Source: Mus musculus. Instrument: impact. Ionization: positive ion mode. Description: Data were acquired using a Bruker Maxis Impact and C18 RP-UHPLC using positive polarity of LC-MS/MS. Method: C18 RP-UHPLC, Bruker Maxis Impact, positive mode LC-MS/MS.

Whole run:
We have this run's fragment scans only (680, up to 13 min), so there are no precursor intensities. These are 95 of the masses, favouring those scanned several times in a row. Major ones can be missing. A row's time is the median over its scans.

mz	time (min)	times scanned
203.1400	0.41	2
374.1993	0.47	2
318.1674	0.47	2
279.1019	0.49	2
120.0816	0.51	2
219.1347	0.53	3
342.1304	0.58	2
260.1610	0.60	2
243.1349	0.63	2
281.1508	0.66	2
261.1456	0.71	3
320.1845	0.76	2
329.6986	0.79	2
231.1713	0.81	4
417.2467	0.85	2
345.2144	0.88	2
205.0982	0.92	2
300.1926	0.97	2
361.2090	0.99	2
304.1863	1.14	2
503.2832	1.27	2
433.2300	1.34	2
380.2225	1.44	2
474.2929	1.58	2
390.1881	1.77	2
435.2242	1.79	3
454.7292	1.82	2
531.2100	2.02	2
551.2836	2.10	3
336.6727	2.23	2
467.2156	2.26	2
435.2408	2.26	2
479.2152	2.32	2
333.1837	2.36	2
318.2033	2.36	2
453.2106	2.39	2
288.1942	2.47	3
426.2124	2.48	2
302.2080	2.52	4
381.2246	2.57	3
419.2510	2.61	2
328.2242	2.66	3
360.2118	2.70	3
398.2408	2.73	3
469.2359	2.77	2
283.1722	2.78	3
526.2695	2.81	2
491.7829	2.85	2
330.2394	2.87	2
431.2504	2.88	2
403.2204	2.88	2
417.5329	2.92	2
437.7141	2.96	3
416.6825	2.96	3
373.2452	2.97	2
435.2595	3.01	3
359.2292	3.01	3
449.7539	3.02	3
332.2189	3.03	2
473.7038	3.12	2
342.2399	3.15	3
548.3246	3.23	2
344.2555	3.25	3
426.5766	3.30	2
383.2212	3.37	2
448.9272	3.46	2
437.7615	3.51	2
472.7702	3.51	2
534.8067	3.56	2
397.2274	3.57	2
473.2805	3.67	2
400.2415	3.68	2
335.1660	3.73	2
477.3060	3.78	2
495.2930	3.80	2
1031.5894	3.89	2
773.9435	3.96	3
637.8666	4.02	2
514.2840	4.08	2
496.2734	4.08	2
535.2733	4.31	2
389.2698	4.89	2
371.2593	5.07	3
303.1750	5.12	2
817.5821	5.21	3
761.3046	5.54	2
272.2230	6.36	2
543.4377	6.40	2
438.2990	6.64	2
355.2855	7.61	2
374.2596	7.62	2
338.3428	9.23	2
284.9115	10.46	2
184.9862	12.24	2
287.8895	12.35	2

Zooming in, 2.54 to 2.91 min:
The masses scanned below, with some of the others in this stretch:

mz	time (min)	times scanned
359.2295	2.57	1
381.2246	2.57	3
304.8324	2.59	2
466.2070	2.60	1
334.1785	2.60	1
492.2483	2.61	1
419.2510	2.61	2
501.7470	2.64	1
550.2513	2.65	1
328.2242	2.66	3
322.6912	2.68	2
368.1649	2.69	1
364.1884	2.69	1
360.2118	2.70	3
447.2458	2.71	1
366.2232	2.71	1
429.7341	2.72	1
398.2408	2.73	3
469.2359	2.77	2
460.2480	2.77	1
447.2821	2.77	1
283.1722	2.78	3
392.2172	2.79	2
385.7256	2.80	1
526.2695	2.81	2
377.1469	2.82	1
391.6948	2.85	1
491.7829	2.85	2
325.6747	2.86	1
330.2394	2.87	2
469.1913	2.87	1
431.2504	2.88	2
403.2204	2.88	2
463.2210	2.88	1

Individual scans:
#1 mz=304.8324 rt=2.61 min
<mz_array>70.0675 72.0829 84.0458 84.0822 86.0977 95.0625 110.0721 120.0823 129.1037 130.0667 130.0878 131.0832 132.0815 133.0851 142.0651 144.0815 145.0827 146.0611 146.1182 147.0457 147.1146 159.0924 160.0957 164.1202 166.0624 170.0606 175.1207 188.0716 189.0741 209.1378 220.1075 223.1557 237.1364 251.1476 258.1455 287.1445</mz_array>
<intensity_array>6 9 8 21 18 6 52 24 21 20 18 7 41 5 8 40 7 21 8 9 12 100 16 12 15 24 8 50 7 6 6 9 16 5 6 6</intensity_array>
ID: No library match. No formula scored well.

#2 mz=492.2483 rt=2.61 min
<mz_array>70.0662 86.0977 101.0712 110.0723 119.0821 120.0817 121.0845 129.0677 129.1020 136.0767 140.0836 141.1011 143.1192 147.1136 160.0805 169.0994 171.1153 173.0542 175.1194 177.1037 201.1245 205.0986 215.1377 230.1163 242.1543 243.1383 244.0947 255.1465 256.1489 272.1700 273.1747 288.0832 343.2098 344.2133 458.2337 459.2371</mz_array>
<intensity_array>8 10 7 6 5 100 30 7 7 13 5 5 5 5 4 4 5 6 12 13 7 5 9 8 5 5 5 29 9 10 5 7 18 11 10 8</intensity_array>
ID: Ion C20H38N5O7S+, likely [M+H]+ of C20H37N5O7S; structure open. This scan alone may not settle the call.
Peaks: 344.2133 = C15H30N5O2S+; 288.0832 = C10H14N3O7+; 272.1700 = C14H26NO2S+; 255.1465 = C11H19N4O3+; 244.0947 = C9H14N3O5+; 243.1383 = C16H19O2+; 242.1543 = C16H20NO+; 205.0986 = C11H13N2O2+; 201.1245 = C9H17N2O3+; 177.1037 = C10H13N2O+; 175.1194 = C6H15N4O2+; 160.0805 = C7H14NOS+; 147.1136 = C6H15N2O2+; 143.1192 = C7H15N2O+; 119.0821 = C4H11N2O2+; 110.0723 = C5H8N3+; 101.0712 = C4H9N2O+; 86.0977 = C5H12N+; 70.0662 = C4H8N+

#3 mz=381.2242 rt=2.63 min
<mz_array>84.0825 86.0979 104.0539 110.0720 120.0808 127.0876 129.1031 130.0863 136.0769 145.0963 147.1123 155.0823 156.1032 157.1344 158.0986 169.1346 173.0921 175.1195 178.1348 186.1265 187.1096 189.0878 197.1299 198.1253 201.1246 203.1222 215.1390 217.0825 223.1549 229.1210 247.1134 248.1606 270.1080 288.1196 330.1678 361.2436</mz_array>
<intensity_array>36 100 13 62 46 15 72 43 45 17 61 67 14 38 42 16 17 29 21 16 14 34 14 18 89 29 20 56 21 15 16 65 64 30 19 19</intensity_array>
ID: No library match. No formula scored well. Small ions: 169.1346 C9H17N2O+, 157.1344 C8H17N2O+, 156.1032 C8H14NO2+, 155.0823 C7H11N2O2+, 127.0876 C6H11N2O+, 110.0720 C5H8N3+.

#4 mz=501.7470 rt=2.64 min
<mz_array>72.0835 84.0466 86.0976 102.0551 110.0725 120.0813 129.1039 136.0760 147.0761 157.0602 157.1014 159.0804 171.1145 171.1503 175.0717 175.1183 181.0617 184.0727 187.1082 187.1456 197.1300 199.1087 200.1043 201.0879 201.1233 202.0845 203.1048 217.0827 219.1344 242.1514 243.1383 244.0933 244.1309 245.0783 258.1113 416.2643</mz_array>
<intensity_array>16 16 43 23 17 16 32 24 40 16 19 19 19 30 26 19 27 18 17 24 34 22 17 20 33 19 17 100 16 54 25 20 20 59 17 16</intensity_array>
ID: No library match. No formula scored well. Small ions: 171.1503 C9H19N2O+, 157.1014 C12H13+, 102.0551 C4H8NO2+.

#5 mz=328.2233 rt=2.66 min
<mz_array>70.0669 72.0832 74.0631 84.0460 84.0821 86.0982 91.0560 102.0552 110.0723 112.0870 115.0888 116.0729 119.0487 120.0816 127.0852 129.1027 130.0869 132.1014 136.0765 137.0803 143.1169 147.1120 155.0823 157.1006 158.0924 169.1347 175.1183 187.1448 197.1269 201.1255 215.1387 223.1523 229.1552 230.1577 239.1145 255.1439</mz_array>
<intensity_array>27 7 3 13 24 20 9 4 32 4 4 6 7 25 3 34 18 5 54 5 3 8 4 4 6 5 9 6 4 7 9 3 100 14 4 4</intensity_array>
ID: Ion C16H30N3O4+, likely [M+H]+ of C16H29N3O4; structure open.
Ranked candidates for C16H29N3O4 [M+H]+: Diprotin B, CC(C)CC(NC(=O)C1CCCN1C(=O)C(N)C(C)C)C(=O)O, p=0.15; CCC(C)C(NC(=O)C1CCCN1C(=O)C(N)C(C)C)C(=O)O, p=0.11; other, p=0.74
Peaks: 229.1552 = C11H21N2O3+; 187.1448 = C9H19N2O2+; 169.1347 = C9H17N2O+; 158.0924 = C6H12N3O2+; 130.0869 = C6H12NO2+; 110.0723 = C5H8N3+; 102.0552 = C4H8NO2+; 84.0821 = C5H10N+

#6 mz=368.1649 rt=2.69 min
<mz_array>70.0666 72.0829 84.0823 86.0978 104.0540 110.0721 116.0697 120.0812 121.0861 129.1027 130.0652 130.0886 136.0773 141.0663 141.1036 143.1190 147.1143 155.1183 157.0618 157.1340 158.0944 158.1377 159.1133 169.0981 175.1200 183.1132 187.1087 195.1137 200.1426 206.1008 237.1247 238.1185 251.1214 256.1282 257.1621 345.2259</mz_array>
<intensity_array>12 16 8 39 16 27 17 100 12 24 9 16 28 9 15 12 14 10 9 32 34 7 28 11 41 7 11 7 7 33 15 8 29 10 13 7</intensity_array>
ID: Ion C17H26N3O4S+, likely [M+H]+ of C17H25N3O4S; structure open.
Ranked candidates for C17H25N3O4S [M+H]+: Met-Phe-Ala, CSCCC(N)C(=O)NC(Cc1ccccc1)C(=O)NC(C)C(=O)O, p=0.47; other, p=0.53
Peaks: 251.1214 = C13H19N2OS+; 237.1247 = C12H17N2O3+; 206.1008 = C12H16NS+; 195.1137 = C10H15N2O2+; 187.1087 = C8H15N2O3+; 183.1132 = C9H15N2O2+; 169.0981 = C8H13N2O2+; 159.1133 = C7H15N2O2+; 157.1340 = C8H17N2O+; 157.0618 = C6H9N2O3+; 155.1183 = C8H15N2O+; 147.1143 = C6H15N2O2+; 143.1190 = C7H15N2O+; 141.1036 = C7H13N2O+; 141.0663 = C6H9N2O2+; 130.0652 = C9H8N+; 110.0721 = C5H8N3+; 104.0540 = C4H10NS+; 86.0978 = C5H12N+

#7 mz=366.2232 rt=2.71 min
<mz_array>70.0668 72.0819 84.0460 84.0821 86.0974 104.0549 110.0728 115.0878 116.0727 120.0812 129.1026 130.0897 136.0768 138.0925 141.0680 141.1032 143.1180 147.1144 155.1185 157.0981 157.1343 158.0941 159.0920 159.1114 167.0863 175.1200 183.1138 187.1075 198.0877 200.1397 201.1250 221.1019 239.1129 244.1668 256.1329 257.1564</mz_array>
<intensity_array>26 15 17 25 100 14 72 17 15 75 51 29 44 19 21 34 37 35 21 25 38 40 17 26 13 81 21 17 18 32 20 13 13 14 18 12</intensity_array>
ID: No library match. No formula scored well. Small ions: 159.0920 C10H11N2+, 157.1343 C8H17N2O+, 157.0981 C7H13N2O2+, 155.1185 C8H15N2O+, 141.1032 C7H13N2O+, 138.0925 C8H12NO+, 115.0878 C5H11N2O+, 86.0974 C5H12N+.

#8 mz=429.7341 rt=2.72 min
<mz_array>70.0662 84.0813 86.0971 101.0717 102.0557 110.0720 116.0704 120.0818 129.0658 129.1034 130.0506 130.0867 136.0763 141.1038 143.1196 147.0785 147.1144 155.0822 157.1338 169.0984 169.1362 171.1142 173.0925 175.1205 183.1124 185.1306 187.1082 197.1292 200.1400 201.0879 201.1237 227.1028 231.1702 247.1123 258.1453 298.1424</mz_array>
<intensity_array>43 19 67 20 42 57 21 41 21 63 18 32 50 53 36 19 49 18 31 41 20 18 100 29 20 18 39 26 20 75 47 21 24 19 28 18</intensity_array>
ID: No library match. No formula scored well. Small ions: 173.0925 C7H13N2O3+, 169.0984 C8H13N2O2+, 155.0822 C7H11N2O2+, 130.0867 C6H12NO2+, 130.0506 C5H8NO3+, 129.0658 C5H9N2O2+, 110.0720 C5H8N3+, 102.0557 C4H8NO2+, 101.0717 C4H9N2O+, 86.0971 C5H12N+, 84.0813 C5H10N+, 70.0662 C4H8N+.

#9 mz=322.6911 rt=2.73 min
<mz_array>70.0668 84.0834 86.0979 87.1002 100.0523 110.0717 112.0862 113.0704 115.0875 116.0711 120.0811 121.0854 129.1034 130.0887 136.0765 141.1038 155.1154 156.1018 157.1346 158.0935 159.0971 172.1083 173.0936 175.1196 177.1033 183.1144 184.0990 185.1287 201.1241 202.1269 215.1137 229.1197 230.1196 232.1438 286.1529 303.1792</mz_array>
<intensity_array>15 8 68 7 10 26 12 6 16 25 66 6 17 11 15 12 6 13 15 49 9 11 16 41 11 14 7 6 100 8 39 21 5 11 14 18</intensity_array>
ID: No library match. No formula scored well. Small ions: 116.0711 C5H10NO2+, 115.0875 C5H11N2O+, 110.0717 C5H8N3+.

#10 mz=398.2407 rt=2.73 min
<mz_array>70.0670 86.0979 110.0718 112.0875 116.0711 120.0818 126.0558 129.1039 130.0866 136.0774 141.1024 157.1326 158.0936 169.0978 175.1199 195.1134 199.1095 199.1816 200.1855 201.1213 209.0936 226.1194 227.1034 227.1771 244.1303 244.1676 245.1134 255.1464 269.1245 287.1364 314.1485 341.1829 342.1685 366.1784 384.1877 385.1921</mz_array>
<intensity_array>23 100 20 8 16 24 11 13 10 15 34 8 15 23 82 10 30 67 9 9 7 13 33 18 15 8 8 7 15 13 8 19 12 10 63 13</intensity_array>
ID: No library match. No formula scored well. Small ions: 169.0978 C8H13N2O2+, 130.0866 C6H12NO2+, 126.0558 C6H8NO2+, 116.0711 C5H10NO2+, 112.0875 C5H10N3+, 110.0718 C5H8N3+.

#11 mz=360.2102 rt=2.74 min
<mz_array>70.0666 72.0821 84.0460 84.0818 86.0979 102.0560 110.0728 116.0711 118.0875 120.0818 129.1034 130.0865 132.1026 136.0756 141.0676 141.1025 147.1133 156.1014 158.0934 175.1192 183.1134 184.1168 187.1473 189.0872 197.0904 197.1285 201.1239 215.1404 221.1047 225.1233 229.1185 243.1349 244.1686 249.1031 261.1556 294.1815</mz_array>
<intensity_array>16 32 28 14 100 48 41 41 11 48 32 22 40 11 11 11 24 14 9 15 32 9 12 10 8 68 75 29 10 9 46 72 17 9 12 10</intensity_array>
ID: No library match. No formula scored well. Small ions: 158.0934 C6H12N3O2+, 147.1133 C6H15N2O2+, 132.1026 C6H14NO2+, 118.0875 C5H12NO2+, 116.0711 C5H10NO2+, 102.0560 C4H8NO2+, 84.0818 C5H10N+.

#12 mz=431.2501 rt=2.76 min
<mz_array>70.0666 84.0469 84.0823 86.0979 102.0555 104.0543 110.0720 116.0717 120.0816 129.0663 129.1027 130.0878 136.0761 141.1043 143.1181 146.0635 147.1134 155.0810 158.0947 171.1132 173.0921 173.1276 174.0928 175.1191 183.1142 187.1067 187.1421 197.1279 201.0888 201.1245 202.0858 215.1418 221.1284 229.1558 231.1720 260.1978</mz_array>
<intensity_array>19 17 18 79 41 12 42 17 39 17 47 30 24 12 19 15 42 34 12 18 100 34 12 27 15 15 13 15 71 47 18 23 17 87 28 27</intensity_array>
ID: Ion C19H35N4O7+, likely [M+H]+ of C19H34N4O7; structure open. This scan alone may not settle the call.
Peaks: 260.1978 = C12H26N3O3+; 231.1720 = C11H23N2O3+; 229.1558 = C11H21N2O3+; 215.1418 = C13H17N3+•; 202.0858 = C10H10N4O+•; 201.1245 = C9H17N2O3+; 201.0888 = C8H13N2O4+; 183.1142 = C9H15N2O2+; 175.1191 = C6H15N4O2+; 173.0921 = C7H13N2O3+; 171.1132 = C8H15N2O2+; 147.1134 = C6H15N2O2+; 143.1181 = C7H15N2O+; 130.0878 = C6H12NO2+; 129.0663 = C5H9N2O2+; 116.0717 = C5H10NO2+; 110.0720 = C5H8N3+; 102.0555 = C4H8NO2+

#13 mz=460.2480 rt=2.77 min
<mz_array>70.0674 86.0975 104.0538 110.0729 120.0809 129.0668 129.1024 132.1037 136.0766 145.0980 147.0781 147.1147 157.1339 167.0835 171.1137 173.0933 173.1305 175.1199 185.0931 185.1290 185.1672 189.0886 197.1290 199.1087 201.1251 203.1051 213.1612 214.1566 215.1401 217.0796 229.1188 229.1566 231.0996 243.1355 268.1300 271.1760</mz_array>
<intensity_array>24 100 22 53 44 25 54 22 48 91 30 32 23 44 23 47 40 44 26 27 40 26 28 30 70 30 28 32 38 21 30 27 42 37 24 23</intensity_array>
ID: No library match. No formula scored well. Small ions: 173.0933 C7H13N2O3+, 171.1137 C8H15N2O2+, 145.0980 C6H13N2O2+, 129.0668 C5H9N2O2+, 86.0975 C5H12N+.

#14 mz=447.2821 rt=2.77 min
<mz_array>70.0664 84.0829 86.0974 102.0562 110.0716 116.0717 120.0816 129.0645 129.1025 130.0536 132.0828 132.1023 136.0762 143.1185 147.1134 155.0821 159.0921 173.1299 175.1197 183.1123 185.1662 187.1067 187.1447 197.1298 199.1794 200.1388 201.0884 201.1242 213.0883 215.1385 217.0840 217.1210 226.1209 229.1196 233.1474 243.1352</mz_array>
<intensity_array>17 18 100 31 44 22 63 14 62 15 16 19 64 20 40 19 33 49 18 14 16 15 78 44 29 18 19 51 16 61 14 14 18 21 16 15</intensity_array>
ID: Ion C20H39N4O7+, likely [M+H]+ of C20H38N4O7; structure open.
Peaks: 243.1352 = C11H19N2O4+; 229.1196 = C10H17N2O4+; 226.1209 = C12H18O4+•; 213.0883 = C9H13N2O4+; 201.1242 = C9H17N2O3+; 201.0884 = C8H13N2O4+; 197.1298 = C10H17N2O2+; 187.1447 = C9H19N2O2+; 185.1662 = C10H21N2O+; 175.1197 = C6H15N4O2+; 173.1299 = C8H17N2O2+; 159.0921 = C10H11N2+; 155.0821 = C7H11N2O2+; 147.1134 = C6H15N2O2+; 143.1185 = C7H15N2O+; 132.1023 = C6H14NO2+; 130.0536 = C8H6N2+•; 116.0717 = C5H10NO2+; 110.0716 = C5H8N3+; 102.0562 = C4H8NO2+; 86.0974 = C5H12N+; 70.0664 = C4H8N+

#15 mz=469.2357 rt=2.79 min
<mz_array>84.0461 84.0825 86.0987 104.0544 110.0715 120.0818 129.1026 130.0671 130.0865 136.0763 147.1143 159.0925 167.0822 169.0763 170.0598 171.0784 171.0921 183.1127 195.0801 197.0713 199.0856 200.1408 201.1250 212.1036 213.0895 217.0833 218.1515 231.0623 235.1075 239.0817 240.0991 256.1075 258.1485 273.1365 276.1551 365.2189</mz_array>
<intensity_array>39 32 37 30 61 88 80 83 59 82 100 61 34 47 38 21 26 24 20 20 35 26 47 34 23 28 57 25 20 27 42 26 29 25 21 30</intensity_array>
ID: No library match. No formula scored well. Small ions: 171.0921 C11H11N2+, 167.0822 C8H11N2O2+, 159.0925 C10H11N2+, 110.0715 C5H8N3+.

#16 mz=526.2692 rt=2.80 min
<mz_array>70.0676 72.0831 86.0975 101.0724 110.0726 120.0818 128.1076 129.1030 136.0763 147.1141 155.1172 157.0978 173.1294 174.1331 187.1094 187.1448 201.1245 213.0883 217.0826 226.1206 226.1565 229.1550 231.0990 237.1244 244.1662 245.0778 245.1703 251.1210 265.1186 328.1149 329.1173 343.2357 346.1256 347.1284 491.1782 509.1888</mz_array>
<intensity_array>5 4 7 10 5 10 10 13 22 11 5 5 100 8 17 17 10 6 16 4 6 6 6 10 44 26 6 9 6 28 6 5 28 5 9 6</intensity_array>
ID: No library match. No formula scored well. Small ions: 173.1294 C8H17N2O2+, 157.0978 C7H13N2O2+, 128.1076 C7H14NO+, 86.0975 C5H12N+.

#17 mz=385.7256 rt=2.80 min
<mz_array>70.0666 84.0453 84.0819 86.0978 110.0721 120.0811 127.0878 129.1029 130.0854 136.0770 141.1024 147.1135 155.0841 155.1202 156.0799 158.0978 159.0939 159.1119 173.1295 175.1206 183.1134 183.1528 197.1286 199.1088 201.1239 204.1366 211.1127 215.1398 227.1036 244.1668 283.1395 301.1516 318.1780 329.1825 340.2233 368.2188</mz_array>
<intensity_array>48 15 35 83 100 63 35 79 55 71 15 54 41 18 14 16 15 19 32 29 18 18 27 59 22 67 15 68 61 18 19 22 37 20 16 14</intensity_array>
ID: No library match. No formula scored well. Small ions: 173.1295 C8H17N2O2+, 158.0978 C11H12N+, 147.1135 C6H15N2O2+, 127.0878 C6H11N2O+, 84.0819 C5H10N+, 84.0453 C4H6NO+.

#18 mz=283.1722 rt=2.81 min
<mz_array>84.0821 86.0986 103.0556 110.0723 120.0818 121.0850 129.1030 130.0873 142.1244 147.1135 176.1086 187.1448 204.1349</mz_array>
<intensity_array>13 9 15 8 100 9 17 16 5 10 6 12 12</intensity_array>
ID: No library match. No formula scored well.

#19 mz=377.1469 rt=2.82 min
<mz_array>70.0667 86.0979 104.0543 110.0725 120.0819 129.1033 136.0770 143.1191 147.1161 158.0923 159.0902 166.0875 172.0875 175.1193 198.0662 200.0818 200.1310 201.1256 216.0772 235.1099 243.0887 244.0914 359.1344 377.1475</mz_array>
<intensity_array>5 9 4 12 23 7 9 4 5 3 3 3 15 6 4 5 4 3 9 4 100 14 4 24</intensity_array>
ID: Likely Riboflavin, Cc1cc2nc3c(=O)[nH]c(=O)nc-3n(CC(O)C(O)C(O)CO)c2cc1C (C17H20N4O6, [M+H]+). Likely class: Pteridines and derivatives.
Ranked candidates for C17H20N4O6 [M+H]+: Riboflavin, Cc1cc2nc3c(=O)[nH]c(=O)nc-3n(CC(O)C(O)C(O)CO)c2cc1C, p=0.86; other, p=0.14
Peaks: 377.1475 = C17H21N4O6+ (precursor); 243.0887 = C12H11N4O2+ from *n1c2nc(=O)[nH]c(=O)c-2nc2cc(C)c(C)cc21; 216.0772 = C11H10N3O2+; 200.0818 = C11H10N3O+; 175.1193 = C6H15N4O2+; 172.0875 = C10H10N3+; 110.0725 = C5H8N3+

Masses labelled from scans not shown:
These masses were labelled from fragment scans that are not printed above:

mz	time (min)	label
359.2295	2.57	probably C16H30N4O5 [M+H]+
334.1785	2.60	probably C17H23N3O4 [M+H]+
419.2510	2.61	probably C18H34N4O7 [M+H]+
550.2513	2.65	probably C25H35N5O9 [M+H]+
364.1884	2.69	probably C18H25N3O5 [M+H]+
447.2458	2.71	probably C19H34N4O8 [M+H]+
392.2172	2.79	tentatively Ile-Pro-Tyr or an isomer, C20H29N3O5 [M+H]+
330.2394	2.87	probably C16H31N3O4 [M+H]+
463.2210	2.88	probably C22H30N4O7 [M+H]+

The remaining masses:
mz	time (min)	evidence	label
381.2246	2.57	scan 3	no label
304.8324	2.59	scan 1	no label
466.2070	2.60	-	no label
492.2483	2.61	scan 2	probably C20H37N5O7S [M+H]+
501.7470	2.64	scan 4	no label
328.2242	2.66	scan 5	probably C16H29N3O4 [M+H]+
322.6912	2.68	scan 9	no label
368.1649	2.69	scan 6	probably C17H25N3O4S [M+H]+
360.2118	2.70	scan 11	no label
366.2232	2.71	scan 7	no label
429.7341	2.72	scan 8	no label
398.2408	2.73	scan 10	no label
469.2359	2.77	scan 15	no label
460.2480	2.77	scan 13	no label
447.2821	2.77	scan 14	probably C20H38N4O7 [M+H]+
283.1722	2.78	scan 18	no label
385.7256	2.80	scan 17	no label
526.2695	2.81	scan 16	no label
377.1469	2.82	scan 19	likely Riboflavin, C17H20N4O6 [M+H]+
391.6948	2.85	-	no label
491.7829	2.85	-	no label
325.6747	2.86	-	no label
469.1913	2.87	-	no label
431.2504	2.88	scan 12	probably C19H34N4O7 [M+H]+
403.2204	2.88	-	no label